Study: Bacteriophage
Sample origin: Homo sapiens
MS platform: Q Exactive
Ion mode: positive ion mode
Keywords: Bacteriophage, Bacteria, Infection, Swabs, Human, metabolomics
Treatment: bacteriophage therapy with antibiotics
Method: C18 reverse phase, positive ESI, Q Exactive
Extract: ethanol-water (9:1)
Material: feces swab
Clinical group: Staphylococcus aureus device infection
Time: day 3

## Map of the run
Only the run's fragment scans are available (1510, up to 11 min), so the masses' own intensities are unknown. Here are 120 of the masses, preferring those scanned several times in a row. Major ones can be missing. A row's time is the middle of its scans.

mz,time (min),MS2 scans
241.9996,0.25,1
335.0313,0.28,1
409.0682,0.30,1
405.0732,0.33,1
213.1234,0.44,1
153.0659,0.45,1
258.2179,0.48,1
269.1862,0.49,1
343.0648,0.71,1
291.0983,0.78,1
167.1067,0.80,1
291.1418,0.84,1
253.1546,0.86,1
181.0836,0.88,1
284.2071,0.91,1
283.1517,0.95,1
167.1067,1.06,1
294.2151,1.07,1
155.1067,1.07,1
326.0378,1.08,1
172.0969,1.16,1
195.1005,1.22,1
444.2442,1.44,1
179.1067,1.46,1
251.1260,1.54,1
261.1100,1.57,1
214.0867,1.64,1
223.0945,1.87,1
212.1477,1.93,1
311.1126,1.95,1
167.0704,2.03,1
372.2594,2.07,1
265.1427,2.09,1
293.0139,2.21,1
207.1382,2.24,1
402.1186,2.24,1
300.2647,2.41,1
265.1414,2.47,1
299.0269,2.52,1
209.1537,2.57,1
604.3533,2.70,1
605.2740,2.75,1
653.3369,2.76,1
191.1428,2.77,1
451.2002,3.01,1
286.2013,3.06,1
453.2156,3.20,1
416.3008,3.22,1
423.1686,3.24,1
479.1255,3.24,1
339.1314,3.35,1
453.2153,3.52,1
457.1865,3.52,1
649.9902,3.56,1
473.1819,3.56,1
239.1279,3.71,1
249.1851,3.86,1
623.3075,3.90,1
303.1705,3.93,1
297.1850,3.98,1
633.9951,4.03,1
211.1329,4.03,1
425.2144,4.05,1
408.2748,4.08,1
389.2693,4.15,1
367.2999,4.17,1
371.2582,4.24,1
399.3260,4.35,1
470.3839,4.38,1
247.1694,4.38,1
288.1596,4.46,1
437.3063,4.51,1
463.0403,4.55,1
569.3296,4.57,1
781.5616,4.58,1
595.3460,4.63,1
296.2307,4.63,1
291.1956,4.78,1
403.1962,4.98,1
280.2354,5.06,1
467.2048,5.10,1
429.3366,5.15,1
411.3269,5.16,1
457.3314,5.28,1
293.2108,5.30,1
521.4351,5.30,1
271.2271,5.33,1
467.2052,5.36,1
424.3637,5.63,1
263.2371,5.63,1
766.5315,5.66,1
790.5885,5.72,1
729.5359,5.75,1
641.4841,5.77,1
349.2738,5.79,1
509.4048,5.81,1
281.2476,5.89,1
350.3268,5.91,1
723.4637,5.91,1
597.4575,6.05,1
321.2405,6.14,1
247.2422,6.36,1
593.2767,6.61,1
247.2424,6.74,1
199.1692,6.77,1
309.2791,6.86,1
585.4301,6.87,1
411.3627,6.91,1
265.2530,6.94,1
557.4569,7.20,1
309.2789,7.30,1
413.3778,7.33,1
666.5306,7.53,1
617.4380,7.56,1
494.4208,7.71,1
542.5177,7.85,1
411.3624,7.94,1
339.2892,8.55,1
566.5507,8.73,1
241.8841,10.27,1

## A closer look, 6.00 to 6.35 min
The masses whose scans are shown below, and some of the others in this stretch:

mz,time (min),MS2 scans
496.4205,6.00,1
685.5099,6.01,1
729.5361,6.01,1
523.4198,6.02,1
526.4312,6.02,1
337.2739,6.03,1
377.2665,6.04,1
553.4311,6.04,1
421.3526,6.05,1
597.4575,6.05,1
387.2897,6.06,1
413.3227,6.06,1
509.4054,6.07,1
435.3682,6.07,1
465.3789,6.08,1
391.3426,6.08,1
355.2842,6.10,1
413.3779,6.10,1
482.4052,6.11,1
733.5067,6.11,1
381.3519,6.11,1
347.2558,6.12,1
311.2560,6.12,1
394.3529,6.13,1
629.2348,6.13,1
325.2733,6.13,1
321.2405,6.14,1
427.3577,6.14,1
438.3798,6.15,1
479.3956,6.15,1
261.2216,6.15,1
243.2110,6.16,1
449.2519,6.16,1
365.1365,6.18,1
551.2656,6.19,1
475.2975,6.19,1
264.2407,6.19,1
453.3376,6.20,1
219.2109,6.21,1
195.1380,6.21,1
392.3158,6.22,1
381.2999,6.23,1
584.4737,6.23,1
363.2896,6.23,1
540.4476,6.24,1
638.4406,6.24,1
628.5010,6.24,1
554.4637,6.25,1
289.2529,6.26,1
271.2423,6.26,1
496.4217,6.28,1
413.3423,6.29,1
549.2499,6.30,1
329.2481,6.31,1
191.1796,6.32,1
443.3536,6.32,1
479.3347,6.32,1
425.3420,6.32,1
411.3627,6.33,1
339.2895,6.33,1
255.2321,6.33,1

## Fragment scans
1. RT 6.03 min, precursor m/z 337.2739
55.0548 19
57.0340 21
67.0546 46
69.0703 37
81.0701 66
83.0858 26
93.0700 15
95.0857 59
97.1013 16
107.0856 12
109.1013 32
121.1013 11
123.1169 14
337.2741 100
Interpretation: Tentatively the lipid MG 18:2 (C21H38O4, [M+H-H2O]+).
Peak assignments:
55.0548 = C4H7+
57.0340 = C3H5O+
67.0546 = C5H7+
69.0703 = C5H9+
81.0701 = C6H9+
83.0858 = C6H11+
93.0700 = C7H9+
95.0857 = C7H11+
97.1013 = C7H13+
107.0856 = C8H11+
109.1013 = C8H13+
121.1013 = C9H13+
123.1169 = C9H15+
337.2741 = precursor

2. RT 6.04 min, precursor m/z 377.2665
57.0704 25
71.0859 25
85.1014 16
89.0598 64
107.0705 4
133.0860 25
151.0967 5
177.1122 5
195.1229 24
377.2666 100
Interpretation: Probably MG 18:2, C21H38O4, as [M+Na]+. This ion alone may not settle the call.
Peak assignments:
57.0704 = C4H9+
71.0859 = C5H11+
85.1014 = C6H13+
107.0705 = C4H11O3+
151.0967 = C6H15O4+
377.2666 = precursor

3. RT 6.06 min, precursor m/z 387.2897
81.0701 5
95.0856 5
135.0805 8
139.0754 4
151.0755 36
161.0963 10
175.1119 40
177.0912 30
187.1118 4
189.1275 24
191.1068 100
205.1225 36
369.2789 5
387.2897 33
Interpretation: Tentative composition C25H39O3+.
Peak assignments:
81.0701 = C6H9+
95.0856 = C7H11+
135.0805 = C9H11O+
139.0754 = C8H11O2+
151.0755 = C9H11O2+
161.0963 = C11H13O+
175.1119 = C12H15O+
177.0912 = C11H13O2+
187.1118 = C13H15O+
189.1275 = C13H17O+
191.1068 = C12H15O2+
205.1225 = C13H17O2+
369.2789 = C25H37O2+ (loss of H2O)
387.2897 = precursor

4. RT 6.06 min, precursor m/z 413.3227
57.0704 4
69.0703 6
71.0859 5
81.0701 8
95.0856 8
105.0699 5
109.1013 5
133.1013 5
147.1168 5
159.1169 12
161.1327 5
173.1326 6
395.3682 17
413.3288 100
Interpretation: By mass alone: 173.1326 C13H17+, 161.1327 C12H17+, 159.1169 C12H15+, 147.1168 C11H15+, 133.1013 C10H13+, 109.1013 C8H13+, 105.0699 C8H9+, 95.0856 C7H11+, 81.0701 C6H9+, 71.0859 C5H11+, 69.0703 C5H9+.

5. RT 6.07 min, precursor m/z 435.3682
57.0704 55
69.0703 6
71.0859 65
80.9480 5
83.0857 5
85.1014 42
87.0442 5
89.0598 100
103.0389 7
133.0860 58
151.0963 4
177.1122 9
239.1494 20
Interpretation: Tentatively CCCCCCCCCCCCCCOCCOCCOCCOCCOCCO or a related isomer (C24H50O6, [M+H]+). Class: Organooxygen compounds.
Peak assignments:
57.0704 = C4H9+
69.0703 = C5H9+
71.0859 = C5H11+
83.0857 = C6H11+
85.1014 = C6H13+
87.0442 = C4H7O2+
103.0389 = C4H7O3+
151.0963 = C6H15O4+
239.1494 = C10H23O6+

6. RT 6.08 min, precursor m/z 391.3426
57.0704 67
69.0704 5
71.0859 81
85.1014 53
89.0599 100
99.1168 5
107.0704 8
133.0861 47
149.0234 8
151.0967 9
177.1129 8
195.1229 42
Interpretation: Tentatively 2-[2-[2-(2-tetradecoxyethoxy)ethoxy]ethoxy]ethanol, CCCCCCCCCCCCCCOCCOCCOCCOCCO or a related isomer (C22H46O5, [M+H]+). Class: Organooxygen compounds.
Peak assignments:
57.0704 = C4H9+
69.0704 = C5H9+
71.0859 = C5H11+
85.1014 = C6H13+
99.1168 = C7H15+
107.0704 = C4H11O3+
151.0967 = C6H15O4+
195.1229 = C8H19O5+

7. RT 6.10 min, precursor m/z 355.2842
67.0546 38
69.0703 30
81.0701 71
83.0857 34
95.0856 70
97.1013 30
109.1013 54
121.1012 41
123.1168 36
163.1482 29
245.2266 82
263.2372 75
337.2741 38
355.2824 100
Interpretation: Elutes with scan 2, and the two masses fit one molecule, C21H38O4, as [M+Na]+ there and [M+H]+ here. [M+H]+ of MG 18:2, C21H38O4; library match, given at the level the spectrum supports. Compound class: monoacylglycerol.
Peak assignments:
81.0701 = C6H9+
83.0857 = C6H11+
95.0856 = C7H11+
97.1013 = C7H13+
109.1013 = C8H13+
121.1012 = C9H13+
123.1168 = C9H15+
163.1482 = C12H19+
245.2266 = C18H29+
263.2372 = C18H31O+ (loss of C3H8O3)
337.2741 = C21H37O3+ (loss of H2O)
355.2824 = precursor

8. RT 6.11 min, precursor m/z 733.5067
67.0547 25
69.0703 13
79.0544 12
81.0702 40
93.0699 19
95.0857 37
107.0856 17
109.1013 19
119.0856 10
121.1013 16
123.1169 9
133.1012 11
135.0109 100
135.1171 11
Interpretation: By mass alone: 135.1171 C10H15+, 133.1012 C10H13+, 123.1169 C9H15+, 121.1013 C9H13+, 119.0856 C9H11+, 109.1013 C8H13+, 107.0856 C8H11+, 95.0857 C7H11+, 93.0699 C7H9+, 81.0702 C6H9+, 79.0544 C6H7+, 69.0703 C5H9+, 67.0547 C5H7+.

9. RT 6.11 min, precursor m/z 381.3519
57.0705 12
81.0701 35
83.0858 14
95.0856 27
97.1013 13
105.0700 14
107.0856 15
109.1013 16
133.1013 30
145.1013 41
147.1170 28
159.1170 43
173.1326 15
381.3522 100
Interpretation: C28H45+; most likely C28H48O2 as [M+H-2H2O]+. No structure assigned. Class: Steroids and steroid derivatives.
Peak assignments:
57.0705 = C4H9+
81.0701 = C6H9+
83.0858 = C6H11+
95.0856 = C7H11+
97.1013 = C7H13+
105.0700 = C8H9+
107.0856 = C8H11+
109.1013 = C8H13+
133.1013 = C10H13+
145.1013 = C11H13+
147.1170 = C11H15+
159.1170 = C12H15+
173.1326 = C13H17+
381.3522 = precursor

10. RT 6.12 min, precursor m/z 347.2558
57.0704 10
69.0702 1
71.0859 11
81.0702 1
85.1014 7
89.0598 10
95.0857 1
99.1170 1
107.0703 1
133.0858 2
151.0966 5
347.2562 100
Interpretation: Ion formula C20H36NaO3+; adduct and structure open. This ion alone may not settle the call.
Peak assignments:
57.0704 = C4H9+
69.0702 = C5H9+
71.0859 = C5H11+
81.0702 = C6H9+
85.1014 = C6H13+
95.0857 = C7H11+
99.1170 = C7H15+
107.0703 = C4H11O3+
347.2562 = precursor

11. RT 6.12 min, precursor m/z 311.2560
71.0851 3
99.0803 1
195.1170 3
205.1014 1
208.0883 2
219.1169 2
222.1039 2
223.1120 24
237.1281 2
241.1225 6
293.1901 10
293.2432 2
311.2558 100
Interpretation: Ion formula C17H36NaO3+; adduct and structure open. This ion alone may not settle the call.

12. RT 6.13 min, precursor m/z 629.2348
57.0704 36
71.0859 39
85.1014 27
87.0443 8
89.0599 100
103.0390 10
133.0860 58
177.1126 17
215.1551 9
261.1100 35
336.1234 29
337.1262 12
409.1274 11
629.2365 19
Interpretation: By mass alone: 133.0860 C6H13O3+, 103.0390 C4H7O3+, 89.0599 C4H9O2+, 87.0443 C4H7O2+, 85.1014 C6H13+, 71.0859 C5H11+. Possible markers: 133.0860 (polyethylene glycol unit), 89.0599 (polyethylene glycol unit).

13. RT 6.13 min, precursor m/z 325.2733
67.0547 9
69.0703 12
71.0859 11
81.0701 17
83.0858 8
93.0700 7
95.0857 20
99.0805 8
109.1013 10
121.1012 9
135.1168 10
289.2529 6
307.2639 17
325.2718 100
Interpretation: Losses from the precursor: H2O to 307.2639, 2 H2O to 289.2529. By mass alone: 135.1168 C10H15+, 121.1012 C9H13+, 109.1013 C8H13+, 99.0805 C6H11O+, 95.0857 C7H11+, 93.0700 C7H9+, 83.0858 C6H11+, 81.0701 C6H9+, 71.0859 C5H11+, 69.0703 C5H9+, 67.0547 C5H7+.

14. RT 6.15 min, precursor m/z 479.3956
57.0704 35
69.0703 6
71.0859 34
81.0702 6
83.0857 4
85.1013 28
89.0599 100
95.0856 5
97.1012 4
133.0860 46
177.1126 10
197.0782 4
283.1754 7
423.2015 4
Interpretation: Tentatively 3,6,9,12,15,18-Hexaoxadotriacontan-1-ol, CCCCCCCCCCCCCCOCCOCCOCCOCCOCCOCCO or a related isomer (C26H54O7, [M+H]+). Class: Organooxygen compounds.
Peak assignments:
57.0704 = C4H9+
69.0703 = C5H9+
71.0859 = C5H11+
81.0702 = C6H9+
83.0857 = C6H11+
85.1013 = C6H13+
95.0856 = C7H11+
97.1012 = C7H13+
283.1754 = C12H27O7+

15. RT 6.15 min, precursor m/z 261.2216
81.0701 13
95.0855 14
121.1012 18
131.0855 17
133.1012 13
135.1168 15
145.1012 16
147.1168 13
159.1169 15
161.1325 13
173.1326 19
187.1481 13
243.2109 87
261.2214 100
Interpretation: Tentatively the lipid FA 18:3 (C18H30O2, [M+H-H2O]+).
Peak assignments:
81.0701 = C6H9+
95.0855 = C7H11+
121.1012 = C9H13+
131.0855 = C10H11+
133.1012 = C10H13+
135.1168 = C10H15+
145.1012 = C11H13+
147.1168 = C11H15+
159.1169 = C12H15+
161.1325 = C12H17+
173.1326 = C13H17+ (loss of C5H12O)
187.1481 = C14H19+ (loss of C4H10O)
243.2109 = C18H27+ (loss of H2O)
261.2214 = precursor

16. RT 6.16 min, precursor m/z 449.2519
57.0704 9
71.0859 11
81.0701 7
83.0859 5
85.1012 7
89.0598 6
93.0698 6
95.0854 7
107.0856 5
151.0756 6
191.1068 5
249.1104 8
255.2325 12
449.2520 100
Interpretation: Tentative composition C23H38NaO7+. This ion alone may not settle the call.
Peak assignments:
57.0704 = C4H9+
71.0859 = C5H11+
81.0701 = C6H9+
83.0859 = C6H11+
85.1012 = C6H13+
89.0598 = C4H9O2+
93.0698 = C7H9+
95.0854 = C7H11+
107.0856 = C8H11+
151.0756 = C9H11O2+
191.1068 = C12H15O2+
249.1104 = C12H18NaO4+
255.2325 = C16H31O2+
449.2520 = precursor

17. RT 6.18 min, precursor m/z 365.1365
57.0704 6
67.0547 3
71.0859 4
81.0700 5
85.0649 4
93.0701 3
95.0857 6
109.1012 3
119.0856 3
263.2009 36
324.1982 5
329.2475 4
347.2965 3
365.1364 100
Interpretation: Tentative composition C20H22NaO5+. A better scan would help confirm this.

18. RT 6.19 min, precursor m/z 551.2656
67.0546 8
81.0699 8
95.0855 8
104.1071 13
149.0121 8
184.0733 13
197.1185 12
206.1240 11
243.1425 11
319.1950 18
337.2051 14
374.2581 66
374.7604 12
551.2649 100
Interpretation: By mass alone: 104.1071 C5H14NO+, 95.0855 C7H11+, 81.0699 C6H9+, 67.0546 C5H7+. Possible markers: 104.1071 (choline).

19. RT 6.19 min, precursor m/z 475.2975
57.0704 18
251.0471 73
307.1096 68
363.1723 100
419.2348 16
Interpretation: Tentatively bis(2,4-ditert-butylphenyl) hydrogen phosphate, CC(C)(C)c1ccc(OP(=O)(O)Oc2ccc(C(C)(C)C)cc2C(C)(C)C)c(C(C)(C)C)c1 (C28H43O4P, [M+H]+). Class: Organic phosphoric acids and derivatives.
Ranked candidates for C28H43O4P [M+H]+:
bis(2,4-ditert-butylphenyl) hydrogen phosphate, CC(C)(C)c1ccc(OP(=O)(O)Oc2ccc(C(C)(C)C)cc2C(C)(C)C)c(C(C)(C)C)c1 (0.58)
not listed (0.42)
Peak assignments:
57.0704 = C4H9+
251.0471 = C12H12O4P+
307.1096 = C16H20O4P+
363.1723 = C20H28O4P+
419.2348 = C24H36O4P+ (loss of C4H8)

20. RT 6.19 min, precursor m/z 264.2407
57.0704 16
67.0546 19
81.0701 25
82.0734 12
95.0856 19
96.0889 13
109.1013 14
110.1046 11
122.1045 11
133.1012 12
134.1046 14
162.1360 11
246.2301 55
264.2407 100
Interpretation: Ion formula C18H31O+; adduct and structure open. Class: Fatty Acyls. What was isolated is the M+1 isotope of that ion.

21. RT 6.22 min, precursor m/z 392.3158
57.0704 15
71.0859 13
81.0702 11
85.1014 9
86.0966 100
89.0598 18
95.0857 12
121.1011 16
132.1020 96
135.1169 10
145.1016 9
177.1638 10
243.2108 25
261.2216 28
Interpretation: C24H42NO3+; most likely C24H41NO3 as [M+H]+. No structure assigned. Class: Carboxylic acids and derivatives.
Peak assignments:
57.0704 = C4H9+
71.0859 = C5H11+
81.0702 = C6H9+
85.1014 = C6H13+
86.0966 = C5H12N+
95.0857 = C7H11+
121.1011 = C9H13+
132.1020 = C6H14NO2+
135.1169 = C10H15+
145.1016 = C11H13+
177.1638 = C13H21+
243.2108 = C18H27+
261.2216 = C18H29O+

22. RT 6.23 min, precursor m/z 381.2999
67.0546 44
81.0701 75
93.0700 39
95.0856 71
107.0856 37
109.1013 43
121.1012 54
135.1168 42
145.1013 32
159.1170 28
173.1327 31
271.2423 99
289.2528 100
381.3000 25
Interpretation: C23H41O4+; most likely C23H40O4 as [M+H]+. No structure assigned. Class: Glycerolipids.
Peak assignments:
67.0546 = C5H7+
81.0701 = C6H9+
93.0700 = C7H9+
95.0856 = C7H11+
107.0856 = C8H11+
109.1013 = C8H13+
121.1012 = C9H13+
135.1168 = C10H15+
145.1013 = C11H13+
159.1170 = C12H15+
173.1327 = C13H17+
271.2423 = C20H31+
289.2528 = C20H33O+ (loss of C3H8O3)
381.3000 = precursor

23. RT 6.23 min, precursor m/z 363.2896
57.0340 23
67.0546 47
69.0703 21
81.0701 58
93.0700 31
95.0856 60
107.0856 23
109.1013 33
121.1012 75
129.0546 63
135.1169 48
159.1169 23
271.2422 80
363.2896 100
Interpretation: Elutes with scan 22, and together they fit one molecule, C23H40O4, as [M+H]+ there and [M+H-H2O]+ here. That would make the ion C23H39O3+.
Peak assignments:
57.0340 = C3H5O+
67.0546 = C5H7+
69.0703 = C5H9+
81.0701 = C6H9+
93.0700 = C7H9+
95.0856 = C7H11+
107.0856 = C8H11+
109.1013 = C8H13+
121.1012 = C9H13+
129.0546 = C6H9O3+
135.1169 = C10H15+
159.1169 = C12H15+
271.2422 = C20H31+ (loss of C3H8O3)
363.2896 = precursor

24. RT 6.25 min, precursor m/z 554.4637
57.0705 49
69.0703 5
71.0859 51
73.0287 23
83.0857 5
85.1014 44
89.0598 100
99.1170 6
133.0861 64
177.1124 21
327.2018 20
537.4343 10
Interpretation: Tentatively CCCCCCCCCCCCCCCOCCOCCOCCOCCOCCOCCOCCO or a related isomer (C29H60O8, [M+NH4]+). Class: Organooxygen compounds.
Peak assignments:
57.0705 = C4H9+
69.0703 = C5H9+
71.0859 = C5H11+
73.0287 = C3H5O2+
83.0857 = C6H11+
85.1014 = C6H13+
99.1170 = C7H15+
327.2018 = C14H31O8+

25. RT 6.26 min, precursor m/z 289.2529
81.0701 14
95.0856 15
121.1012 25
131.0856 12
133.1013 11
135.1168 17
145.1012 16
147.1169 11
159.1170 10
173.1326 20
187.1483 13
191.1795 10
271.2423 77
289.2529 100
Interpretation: Ion formula C20H33O+; adduct and structure open. Class: Fatty Acyls.
Peak assignments:
81.0701 = C6H9+
95.0856 = C7H11+
121.1012 = C9H13+
131.0856 = C10H11+
133.1013 = C10H13+
135.1168 = C10H15+
145.1012 = C11H13+
147.1169 = C11H15+
159.1170 = C12H15+
173.1326 = C13H17+
187.1483 = C14H19+
191.1795 = C14H23+ (loss of C6H10O)
271.2423 = C20H31+ (loss of H2O)
289.2529 = precursor

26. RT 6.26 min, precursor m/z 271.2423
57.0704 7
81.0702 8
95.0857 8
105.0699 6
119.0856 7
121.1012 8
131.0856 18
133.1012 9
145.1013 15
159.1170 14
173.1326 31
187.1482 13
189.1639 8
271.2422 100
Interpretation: Ion formula C20H31+; adduct and structure open.
Peak assignments:
57.0704 = C4H9+
81.0702 = C6H9+
95.0857 = C7H11+
105.0699 = C8H9+
119.0856 = C9H11+
121.1012 = C9H13+
131.0856 = C10H11+
133.1012 = C10H13+
145.1013 = C11H13+
159.1170 = C12H15+
173.1326 = C13H17+ (loss of C7H14)
187.1482 = C14H19+ (loss of C6H12)
189.1639 = C14H21+ (loss of C6H10)
271.2422 = precursor

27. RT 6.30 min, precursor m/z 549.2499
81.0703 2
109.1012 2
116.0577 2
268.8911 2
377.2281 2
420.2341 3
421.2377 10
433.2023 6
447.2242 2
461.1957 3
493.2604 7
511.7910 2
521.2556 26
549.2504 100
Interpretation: Losses from the precursor: CO to 521.2556. By mass alone: 109.1012 C8H13+, 81.0703 C6H9+.

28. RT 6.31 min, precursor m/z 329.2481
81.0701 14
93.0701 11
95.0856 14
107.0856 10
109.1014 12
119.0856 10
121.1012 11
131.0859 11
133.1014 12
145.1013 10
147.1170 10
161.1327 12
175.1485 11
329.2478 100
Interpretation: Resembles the [M+H-H2O]+ spectrum of FA 20:4;O (m/z 303.2319); the precursor differs by +C2H2. 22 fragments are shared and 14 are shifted. Ion formula C22H33O2+. Reads as C2H2 more (two carbons and a double bond). The link is tentative.
Peak assignments:
81.0701 = C6H9+
93.0701 = C7H9+
95.0856 = C7H11+
107.0856 = C8H11+
109.1014 = C8H13+
119.0856 = C9H11+
121.1012 = C9H13+
131.0859 = C10H11+
133.1014 = C10H13+
145.1013 = C11H13+
147.1170 = C11H15+
161.1327 = C12H17+
175.1485 = C13H19+
329.2478 = precursor

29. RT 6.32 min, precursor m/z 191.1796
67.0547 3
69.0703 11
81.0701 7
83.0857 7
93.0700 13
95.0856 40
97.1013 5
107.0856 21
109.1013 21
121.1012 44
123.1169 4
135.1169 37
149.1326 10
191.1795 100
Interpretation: Ion formula C14H23+; adduct and structure open.
Peak assignments:
67.0547 = C5H7+
69.0703 = C5H9+
81.0701 = C6H9+
83.0857 = C6H11+
93.0700 = C7H9+ (loss of C7H14)
95.0856 = C7H11+ (loss of C7H12)
97.1013 = C7H13+ (loss of C7H10)
107.0856 = C8H11+ (loss of C6H12)
109.1013 = C8H13+ (loss of C6H10)
121.1012 = C9H13+ (loss of C5H10)
123.1169 = C9H15+ (loss of C5H8)
135.1169 = C10H15+ (loss of C4H8)
149.1326 = C11H17+ (loss of C3H6)
191.1795 = precursor

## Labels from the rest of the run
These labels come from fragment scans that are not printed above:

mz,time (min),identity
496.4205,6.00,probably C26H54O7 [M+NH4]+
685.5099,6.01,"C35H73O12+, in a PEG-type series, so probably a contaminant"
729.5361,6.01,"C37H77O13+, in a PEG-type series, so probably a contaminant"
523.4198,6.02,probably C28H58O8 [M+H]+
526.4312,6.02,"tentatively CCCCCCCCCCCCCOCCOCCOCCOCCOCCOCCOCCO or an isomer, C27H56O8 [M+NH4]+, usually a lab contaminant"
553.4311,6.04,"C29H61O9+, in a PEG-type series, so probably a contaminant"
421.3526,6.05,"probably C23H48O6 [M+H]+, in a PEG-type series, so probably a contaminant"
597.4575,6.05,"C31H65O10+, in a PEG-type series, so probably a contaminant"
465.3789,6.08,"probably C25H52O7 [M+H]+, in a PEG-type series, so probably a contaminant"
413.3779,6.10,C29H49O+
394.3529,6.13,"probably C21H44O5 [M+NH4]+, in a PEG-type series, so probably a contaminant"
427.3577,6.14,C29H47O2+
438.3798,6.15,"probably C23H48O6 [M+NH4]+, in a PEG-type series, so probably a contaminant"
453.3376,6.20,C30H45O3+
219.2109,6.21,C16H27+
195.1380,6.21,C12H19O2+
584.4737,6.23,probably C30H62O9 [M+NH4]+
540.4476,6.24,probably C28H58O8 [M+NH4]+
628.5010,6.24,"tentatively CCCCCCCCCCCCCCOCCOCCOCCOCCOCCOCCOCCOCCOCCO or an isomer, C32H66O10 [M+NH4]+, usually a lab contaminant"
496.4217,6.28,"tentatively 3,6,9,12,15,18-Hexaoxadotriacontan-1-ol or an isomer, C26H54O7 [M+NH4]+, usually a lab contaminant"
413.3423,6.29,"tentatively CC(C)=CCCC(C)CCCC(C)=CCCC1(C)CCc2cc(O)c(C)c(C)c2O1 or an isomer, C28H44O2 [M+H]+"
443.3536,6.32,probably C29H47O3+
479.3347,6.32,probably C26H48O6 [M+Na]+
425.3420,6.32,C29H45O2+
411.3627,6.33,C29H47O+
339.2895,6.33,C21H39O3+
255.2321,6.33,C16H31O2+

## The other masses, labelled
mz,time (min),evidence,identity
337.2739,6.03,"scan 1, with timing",probably [M+H-H2O]+ of the molecule that gives 355.2842 (putatively MG 18:2)
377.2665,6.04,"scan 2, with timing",probably [M+Na]+ of the molecule that gives 355.2842 (putatively MG 18:2)
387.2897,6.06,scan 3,tentatively C25H39O3+
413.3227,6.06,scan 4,unknown
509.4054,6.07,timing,"probably [M+H]+ of the molecule that gives 526.4312 (tentatively CCCCCCCCCCCCCOCCOCCOCCOCCOCCOCCOCCO or an isomer), usually a lab contaminant"
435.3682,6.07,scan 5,"tentatively CCCCCCCCCCCCCCOCCOCCOCCOCCOCCO or an isomer, C24H50O6 [M+H]+, usually a lab contaminant"
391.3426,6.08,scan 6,"tentatively 2-[2-[2-(2-tetradecoxyethoxy)ethoxy]ethoxy]ethanol or an isomer, C22H46O5 [M+H]+, usually a lab contaminant"
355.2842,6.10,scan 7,"putatively MG 18:2, C21H38O4 [M+H]+"
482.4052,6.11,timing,"probably [M+NH4]+ of the molecule that gives 465.3789 (C25H52O7), in a PEG-type series, so probably a contaminant"
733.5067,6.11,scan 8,unknown
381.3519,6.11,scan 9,probably C28H48O2 [M+H-2H2O]+
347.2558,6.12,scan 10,probably C20H36NaO3+
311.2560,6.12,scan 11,probably C17H36NaO3+
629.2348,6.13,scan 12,unknown
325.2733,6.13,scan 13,unknown
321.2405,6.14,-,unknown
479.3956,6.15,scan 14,"tentatively 3,6,9,12,15,18-Hexaoxadotriacontan-1-ol or an isomer, C26H54O7 [M+H]+, usually a lab contaminant"
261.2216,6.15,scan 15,"tentatively FA 18:3, C18H30O2 [M+H-H2O]+"
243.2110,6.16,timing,probably [M+H-2H2O]+ of the molecule that gives 261.2216 (tentatively FA 18:3)
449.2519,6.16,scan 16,tentatively C23H38NaO7+
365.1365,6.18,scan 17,tentatively C20H22NaO5+
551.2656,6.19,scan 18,unknown
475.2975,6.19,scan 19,"tentatively bis(2,4-ditert-butylphenyl) hydrogen phosphate, C28H43O4P [M+H]+, usually a lab contaminant"
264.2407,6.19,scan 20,perhaps an isotope peak of C18H31O+
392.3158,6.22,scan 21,probably C24H41NO3 [M+H]+
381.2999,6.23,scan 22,probably C23H40O4 [M+H]+
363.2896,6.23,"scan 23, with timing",probably [M+H-H2O]+ of the molecule that gives 381.2999 (C23H40O4)
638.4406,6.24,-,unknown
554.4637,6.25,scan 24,"tentatively CCCCCCCCCCCCCCCOCCOCCOCCOCCOCCOCCOCCO or an isomer, C29H60O8 [M+NH4]+, usually a lab contaminant"
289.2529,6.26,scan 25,C20H33O+
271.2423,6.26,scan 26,C20H31+
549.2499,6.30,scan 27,unknown
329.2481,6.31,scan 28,C22H33O2+
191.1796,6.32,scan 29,C14H23+

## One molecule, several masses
- At 6.02 min, 2 masses probably come from one molecule, tentatively CCCCCCCCCCCCCOCCOCCOCCOCCOCCOCCOCCO or an isomer (C27H56O8), usually a lab contaminant: 526.4312 [M+NH4]+ and 509.4054 [M+H]+.
- At 6.08 min, 2 masses probably come from one molecule, C25H52O7, in a PEG-type series, so probably a contaminant: 465.3789 [M+H]+ and 482.4052 [M+NH4]+.
- At 6.10 min, 3 masses probably come from one molecule, putatively MG 18:2 (C21H38O4): 355.2842 [M+H]+, 377.2665 [M+Na]+ and 337.2739 [M+H-H2O]+.
- At 6.15 min, 2 masses probably come from one molecule, tentatively FA 18:3 (C18H30O2): 261.2216 [M+H-H2O]+ and 243.2110 [M+H-2H2O]+.
- At 6.23 min, 2 masses probably come from one molecule, C23H40O4: 381.2999 [M+H]+ and 363.2896 [M+H-H2O]+.